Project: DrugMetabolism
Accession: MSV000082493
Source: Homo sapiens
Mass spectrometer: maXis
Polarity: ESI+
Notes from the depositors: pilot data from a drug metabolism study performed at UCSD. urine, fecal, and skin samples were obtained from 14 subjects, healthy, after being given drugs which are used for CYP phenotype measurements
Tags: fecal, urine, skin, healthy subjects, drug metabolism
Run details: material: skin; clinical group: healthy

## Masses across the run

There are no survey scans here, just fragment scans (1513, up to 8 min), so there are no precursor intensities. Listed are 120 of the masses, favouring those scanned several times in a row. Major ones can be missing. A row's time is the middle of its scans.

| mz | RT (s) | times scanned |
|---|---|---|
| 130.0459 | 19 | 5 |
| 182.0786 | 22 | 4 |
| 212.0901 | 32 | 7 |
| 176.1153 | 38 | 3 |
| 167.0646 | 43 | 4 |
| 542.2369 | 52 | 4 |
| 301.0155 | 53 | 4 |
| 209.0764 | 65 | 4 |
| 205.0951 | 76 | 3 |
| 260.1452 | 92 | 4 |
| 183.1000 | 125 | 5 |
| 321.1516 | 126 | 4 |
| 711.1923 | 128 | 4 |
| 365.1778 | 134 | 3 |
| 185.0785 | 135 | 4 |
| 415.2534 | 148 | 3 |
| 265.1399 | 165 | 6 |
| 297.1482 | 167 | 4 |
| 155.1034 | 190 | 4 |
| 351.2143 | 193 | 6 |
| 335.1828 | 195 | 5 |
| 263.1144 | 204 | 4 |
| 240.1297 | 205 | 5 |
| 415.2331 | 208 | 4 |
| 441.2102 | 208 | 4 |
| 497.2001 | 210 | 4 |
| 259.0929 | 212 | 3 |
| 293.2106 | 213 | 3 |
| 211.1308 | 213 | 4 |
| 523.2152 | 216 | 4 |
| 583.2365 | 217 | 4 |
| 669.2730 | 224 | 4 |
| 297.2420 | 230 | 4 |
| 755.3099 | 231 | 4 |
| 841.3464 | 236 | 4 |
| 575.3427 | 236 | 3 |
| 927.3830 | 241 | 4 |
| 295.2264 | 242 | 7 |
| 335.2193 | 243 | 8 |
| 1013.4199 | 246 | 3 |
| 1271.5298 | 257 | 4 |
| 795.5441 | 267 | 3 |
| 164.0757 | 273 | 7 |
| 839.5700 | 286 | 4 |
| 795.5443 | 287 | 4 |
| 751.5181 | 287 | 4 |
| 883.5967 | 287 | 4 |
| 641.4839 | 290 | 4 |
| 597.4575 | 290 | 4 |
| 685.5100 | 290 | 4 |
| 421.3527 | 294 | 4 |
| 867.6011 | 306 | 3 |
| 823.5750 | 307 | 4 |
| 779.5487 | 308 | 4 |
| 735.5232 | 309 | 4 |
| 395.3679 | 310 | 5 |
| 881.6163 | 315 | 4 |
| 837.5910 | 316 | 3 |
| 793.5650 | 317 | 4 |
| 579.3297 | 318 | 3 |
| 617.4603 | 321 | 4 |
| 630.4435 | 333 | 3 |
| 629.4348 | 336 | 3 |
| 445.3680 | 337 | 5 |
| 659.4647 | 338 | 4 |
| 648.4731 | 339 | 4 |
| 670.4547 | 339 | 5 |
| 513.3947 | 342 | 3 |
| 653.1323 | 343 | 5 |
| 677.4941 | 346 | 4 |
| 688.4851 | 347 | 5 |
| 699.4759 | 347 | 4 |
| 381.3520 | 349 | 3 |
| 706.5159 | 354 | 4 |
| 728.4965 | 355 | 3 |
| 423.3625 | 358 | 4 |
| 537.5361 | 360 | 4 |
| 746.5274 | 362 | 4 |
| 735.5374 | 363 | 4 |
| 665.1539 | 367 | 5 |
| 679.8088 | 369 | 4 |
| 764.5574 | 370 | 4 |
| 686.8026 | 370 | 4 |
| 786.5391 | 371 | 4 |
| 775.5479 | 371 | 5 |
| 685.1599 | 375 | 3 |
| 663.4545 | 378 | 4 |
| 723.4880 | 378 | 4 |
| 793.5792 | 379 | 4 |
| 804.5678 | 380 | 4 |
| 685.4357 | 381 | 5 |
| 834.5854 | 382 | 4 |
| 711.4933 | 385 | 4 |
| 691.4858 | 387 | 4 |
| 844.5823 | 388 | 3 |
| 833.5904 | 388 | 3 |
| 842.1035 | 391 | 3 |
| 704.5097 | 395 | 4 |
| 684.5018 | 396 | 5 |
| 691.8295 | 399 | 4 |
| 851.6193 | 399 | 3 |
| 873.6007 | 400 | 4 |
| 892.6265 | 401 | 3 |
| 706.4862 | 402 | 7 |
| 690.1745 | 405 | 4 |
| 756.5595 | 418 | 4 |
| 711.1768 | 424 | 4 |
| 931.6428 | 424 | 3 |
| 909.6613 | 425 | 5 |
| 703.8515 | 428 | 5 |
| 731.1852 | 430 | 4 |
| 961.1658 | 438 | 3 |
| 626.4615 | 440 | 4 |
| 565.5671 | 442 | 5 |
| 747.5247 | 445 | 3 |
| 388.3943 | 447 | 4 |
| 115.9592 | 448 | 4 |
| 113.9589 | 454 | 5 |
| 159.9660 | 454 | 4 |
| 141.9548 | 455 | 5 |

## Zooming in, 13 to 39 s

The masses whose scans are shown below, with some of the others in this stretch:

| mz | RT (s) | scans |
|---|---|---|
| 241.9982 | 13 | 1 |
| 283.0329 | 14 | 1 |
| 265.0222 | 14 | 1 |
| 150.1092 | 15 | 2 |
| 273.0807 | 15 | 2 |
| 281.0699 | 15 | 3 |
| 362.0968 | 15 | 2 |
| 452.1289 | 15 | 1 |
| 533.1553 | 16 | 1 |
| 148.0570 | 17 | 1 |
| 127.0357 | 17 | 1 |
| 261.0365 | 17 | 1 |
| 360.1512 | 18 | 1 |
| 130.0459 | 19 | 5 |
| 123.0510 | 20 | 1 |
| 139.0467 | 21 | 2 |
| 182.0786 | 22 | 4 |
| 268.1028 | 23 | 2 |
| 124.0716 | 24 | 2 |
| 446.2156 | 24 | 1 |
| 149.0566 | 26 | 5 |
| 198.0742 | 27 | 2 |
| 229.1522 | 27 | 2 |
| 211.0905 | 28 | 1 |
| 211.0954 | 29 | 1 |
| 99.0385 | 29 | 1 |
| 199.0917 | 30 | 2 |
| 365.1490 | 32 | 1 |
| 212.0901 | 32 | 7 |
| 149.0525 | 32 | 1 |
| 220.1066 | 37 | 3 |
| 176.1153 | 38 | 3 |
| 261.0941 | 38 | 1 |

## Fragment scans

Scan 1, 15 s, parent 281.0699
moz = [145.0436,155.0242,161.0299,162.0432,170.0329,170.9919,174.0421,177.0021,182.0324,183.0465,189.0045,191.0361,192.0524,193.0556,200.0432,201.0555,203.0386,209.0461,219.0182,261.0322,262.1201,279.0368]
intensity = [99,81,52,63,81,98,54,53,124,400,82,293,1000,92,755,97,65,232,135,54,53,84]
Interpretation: Likely calcium adduct ion: CaC12H17O5+. Confidence 0.55.

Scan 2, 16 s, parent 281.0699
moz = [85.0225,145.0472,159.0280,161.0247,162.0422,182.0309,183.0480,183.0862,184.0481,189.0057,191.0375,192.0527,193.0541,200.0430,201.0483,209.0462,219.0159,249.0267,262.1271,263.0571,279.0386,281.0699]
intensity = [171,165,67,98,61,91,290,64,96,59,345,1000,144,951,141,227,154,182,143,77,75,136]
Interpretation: Likely calcium adduct ion: CaC12H17O5+. Confidence 0.55.

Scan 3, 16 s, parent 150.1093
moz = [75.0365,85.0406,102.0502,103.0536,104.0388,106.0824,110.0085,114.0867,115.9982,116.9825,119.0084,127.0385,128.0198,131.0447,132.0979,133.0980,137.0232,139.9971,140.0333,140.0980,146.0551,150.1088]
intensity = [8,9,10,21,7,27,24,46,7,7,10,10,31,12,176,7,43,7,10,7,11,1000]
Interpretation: Mass differences fit H2O to 132.0979, 2 H2O to 114.0867.

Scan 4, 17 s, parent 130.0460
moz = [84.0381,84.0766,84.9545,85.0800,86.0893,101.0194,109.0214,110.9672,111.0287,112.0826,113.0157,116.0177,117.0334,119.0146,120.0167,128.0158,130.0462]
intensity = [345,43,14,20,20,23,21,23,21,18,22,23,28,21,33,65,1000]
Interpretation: Composition C3H9NNaO3+; not identified further. This scan alone may not settle the call.

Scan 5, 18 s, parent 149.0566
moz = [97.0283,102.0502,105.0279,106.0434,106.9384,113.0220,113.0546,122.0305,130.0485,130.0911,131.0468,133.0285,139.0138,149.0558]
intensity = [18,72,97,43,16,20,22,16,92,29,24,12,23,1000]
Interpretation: Ion formula probably C7H10NaO2+. This scan alone may not settle the call.

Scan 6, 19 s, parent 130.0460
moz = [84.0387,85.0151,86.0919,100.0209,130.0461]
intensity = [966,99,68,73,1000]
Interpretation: Composition C3H9NNaO3+; not identified further. This scan alone may not settle the call.

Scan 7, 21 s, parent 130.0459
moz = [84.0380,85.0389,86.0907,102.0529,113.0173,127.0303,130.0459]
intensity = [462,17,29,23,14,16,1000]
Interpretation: Composition C3H9NNaO3+; not identified further. This scan alone may not settle the call.

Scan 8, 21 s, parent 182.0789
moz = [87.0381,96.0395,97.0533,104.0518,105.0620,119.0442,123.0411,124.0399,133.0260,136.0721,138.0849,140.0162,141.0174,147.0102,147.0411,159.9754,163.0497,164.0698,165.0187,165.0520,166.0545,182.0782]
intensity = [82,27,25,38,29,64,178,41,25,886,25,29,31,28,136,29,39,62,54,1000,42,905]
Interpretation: Mass differences fit NH3 to 165.0520, H2O + NH3 to 147.0411, CH2O2 to 136.0721. Candidate ion formulas, none certain: C7H13NNaO3+ 0.27.

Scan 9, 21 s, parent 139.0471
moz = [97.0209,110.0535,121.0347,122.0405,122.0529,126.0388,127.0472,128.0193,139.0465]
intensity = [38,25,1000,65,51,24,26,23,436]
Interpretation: Composition C4H8N2NaO2+; not identified further. This scan alone may not settle the call.

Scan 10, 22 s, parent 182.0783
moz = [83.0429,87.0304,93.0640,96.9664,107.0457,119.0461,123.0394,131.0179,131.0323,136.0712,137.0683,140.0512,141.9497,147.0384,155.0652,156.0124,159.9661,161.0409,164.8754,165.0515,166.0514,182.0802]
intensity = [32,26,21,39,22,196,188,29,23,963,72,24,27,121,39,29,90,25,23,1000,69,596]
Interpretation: Mass differences fit NH3 to 165.0515, CH2O2 to 136.0712.

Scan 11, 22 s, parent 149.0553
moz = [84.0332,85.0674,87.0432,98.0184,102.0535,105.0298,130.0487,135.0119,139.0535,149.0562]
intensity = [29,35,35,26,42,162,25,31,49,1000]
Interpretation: By mass alone: 102.0535 C4H8NO2+, 87.0432 C4H7O2+.

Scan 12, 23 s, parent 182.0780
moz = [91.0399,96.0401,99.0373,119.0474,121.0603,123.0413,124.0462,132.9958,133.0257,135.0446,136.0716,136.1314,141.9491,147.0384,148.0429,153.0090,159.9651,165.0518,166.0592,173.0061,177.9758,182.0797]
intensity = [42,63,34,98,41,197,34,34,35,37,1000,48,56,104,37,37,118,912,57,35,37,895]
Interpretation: Ion formula probably C7H13NNaO3+. This scan alone may not settle the call. Confidence 0.78.
Fragment ions:
- 91.0399 C3H7O3+
- 96.0401 C3H7NNaO+
- 119.0474 C6H8NaO+
- 121.0603 C6H10NaO+
- 123.0413 C5H8NaO2+
- 136.0716 C6H11NNaO+
- 165.0518 C7H10NaO3+
- 182.0797 C7H13NNaO3+ precursor

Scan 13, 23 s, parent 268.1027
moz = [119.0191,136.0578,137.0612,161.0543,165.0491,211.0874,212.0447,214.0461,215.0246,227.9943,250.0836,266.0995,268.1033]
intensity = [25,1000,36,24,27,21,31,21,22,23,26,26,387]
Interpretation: Tentatively Adenosine, Nc1ncnc2c1ncn2C1OC(CO)C(O)C1O or a related isomer (C10H13N5O4, [M+H]+). This scan alone may not settle the call. Confidence 0.61.
Ranked candidates for C10H13N5O4 [M+H]+:
- Adenosine, Nc1ncnc2c1ncn2C1OC(CO)C(O)C1O (0.30)
- none of these (0.70)

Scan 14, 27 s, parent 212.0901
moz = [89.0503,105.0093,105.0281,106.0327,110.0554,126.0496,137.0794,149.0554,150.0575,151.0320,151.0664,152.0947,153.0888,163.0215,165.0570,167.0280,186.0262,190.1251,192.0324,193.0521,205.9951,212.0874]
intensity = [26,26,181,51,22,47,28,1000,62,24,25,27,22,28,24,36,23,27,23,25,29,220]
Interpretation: Ion formula probably C10H14NO4+. Some main peaks are unassigned, so the spectrum may be mixed.

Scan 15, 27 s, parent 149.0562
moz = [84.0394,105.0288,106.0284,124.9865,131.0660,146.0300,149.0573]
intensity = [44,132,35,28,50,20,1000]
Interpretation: Ion formula probably C7H10NaO2+. This scan alone may not settle the call.

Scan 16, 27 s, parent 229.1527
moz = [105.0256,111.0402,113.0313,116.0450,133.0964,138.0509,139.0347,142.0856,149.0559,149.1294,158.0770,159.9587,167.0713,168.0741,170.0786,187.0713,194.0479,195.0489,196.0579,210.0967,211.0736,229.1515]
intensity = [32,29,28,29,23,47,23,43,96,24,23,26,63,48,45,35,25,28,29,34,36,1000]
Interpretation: Ion formula probably C11H21N2O3+. This spectrum alone may not be enough to confirm it.

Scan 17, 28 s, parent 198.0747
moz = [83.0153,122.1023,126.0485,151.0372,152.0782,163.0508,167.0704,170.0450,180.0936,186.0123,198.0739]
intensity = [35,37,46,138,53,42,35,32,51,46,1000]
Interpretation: Composition C9H12NO4+; not identified further. This scan alone may not settle the call.

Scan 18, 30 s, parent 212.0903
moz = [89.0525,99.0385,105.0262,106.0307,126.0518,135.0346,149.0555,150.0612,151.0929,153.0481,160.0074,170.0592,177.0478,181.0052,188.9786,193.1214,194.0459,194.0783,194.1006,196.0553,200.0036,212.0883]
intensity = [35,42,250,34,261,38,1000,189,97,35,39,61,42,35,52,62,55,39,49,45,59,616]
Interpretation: C10H14NO4+; most likely C10H10O4 as [M+NH4]+. No structure assigned. Some main peaks are unassigned, so the spectrum may be mixed.

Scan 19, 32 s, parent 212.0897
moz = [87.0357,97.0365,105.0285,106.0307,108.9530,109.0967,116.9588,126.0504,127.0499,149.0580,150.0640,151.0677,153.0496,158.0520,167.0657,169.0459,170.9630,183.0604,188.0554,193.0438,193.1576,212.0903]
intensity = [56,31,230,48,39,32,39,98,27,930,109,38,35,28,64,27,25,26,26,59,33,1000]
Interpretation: C10H14NO4+; most likely C10H10O4 as [M+NH4]+. No structure assigned. Confidence 0.75.
Fragment ions:
- 149.0580 C9H9O2+
- 212.0903 C10H14NO4+ precursor
Ranked candidates for C10H10O4 [M+NH4]+:
- 2-formyloxyethyl benzoate, O=COCCOC(=O)c1ccccc1 (in silico) (0.19)
- none of these (0.81)

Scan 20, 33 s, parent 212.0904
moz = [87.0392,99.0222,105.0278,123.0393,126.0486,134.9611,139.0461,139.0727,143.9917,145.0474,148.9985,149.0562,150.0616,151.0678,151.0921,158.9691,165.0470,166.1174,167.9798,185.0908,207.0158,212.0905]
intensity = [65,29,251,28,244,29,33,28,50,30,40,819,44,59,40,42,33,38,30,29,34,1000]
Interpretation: Ion formula probably C10H14NO4+. Some main peaks are unassigned, so the spectrum may be mixed.

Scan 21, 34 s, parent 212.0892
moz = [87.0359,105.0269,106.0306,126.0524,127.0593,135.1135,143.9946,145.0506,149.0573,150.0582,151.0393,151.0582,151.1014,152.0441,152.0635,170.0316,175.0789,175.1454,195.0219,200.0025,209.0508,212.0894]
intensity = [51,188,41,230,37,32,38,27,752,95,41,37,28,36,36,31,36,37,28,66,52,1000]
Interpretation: C10H14NO4+; most likely C10H10O4 as [M+NH4]+. No structure assigned. Some main peaks are unassigned, so the spectrum may be mixed.

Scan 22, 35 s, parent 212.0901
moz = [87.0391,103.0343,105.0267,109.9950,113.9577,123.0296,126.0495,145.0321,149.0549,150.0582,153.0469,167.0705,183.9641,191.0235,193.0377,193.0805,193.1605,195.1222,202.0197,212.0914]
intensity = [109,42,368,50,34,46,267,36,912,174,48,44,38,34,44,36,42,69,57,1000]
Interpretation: C10H14NO4+; most likely C10H10O4 as [M+NH4]+. No structure assigned. Some main peaks are unassigned, so the spectrum may be mixed.

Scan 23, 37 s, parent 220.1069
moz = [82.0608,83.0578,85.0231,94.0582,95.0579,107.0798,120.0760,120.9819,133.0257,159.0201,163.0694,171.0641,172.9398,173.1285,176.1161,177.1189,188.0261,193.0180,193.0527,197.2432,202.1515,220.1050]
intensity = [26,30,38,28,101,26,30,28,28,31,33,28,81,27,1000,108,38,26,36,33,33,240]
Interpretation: Mass differences fit CO2 to 176.1161. Candidate ion formulas, none certain: C11H14N3O2+ 0.10.

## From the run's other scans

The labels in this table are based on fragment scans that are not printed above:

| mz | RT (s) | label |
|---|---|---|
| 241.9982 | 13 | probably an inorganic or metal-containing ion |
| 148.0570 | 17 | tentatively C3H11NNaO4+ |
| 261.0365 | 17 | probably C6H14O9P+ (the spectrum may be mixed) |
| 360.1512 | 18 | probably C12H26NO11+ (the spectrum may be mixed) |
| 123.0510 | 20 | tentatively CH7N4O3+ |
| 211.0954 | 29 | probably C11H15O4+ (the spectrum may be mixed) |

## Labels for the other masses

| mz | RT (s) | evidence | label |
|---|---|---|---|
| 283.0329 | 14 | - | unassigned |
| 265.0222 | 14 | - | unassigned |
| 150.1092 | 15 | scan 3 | unassigned |
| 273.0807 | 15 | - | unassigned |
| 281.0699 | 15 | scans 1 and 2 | probably a calcium adduct ion |
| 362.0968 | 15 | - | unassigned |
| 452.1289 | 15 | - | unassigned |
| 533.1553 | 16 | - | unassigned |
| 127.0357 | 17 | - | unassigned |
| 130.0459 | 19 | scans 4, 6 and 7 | probably C3H9NNaO3+ |
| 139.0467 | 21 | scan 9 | probably C4H8N2NaO2+ |
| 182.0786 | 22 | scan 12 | tentatively C7H13NNaO3+ |
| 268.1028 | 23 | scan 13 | tentatively Adenosine or an isomer, C10H13N5O4 [M+H]+ |
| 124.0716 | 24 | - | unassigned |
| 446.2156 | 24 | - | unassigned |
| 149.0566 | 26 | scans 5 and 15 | tentatively C7H10NaO2+ |
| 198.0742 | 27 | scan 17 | probably C9H12NO4+ |
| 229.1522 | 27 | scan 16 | tentatively C11H21N2O3+ |
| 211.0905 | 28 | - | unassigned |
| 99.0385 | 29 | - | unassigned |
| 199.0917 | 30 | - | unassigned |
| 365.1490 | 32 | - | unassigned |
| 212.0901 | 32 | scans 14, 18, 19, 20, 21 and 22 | probably C10H10O4 [M+NH4]+ (the spectrum may be mixed) |
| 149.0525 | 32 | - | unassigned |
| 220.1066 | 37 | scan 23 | unassigned |
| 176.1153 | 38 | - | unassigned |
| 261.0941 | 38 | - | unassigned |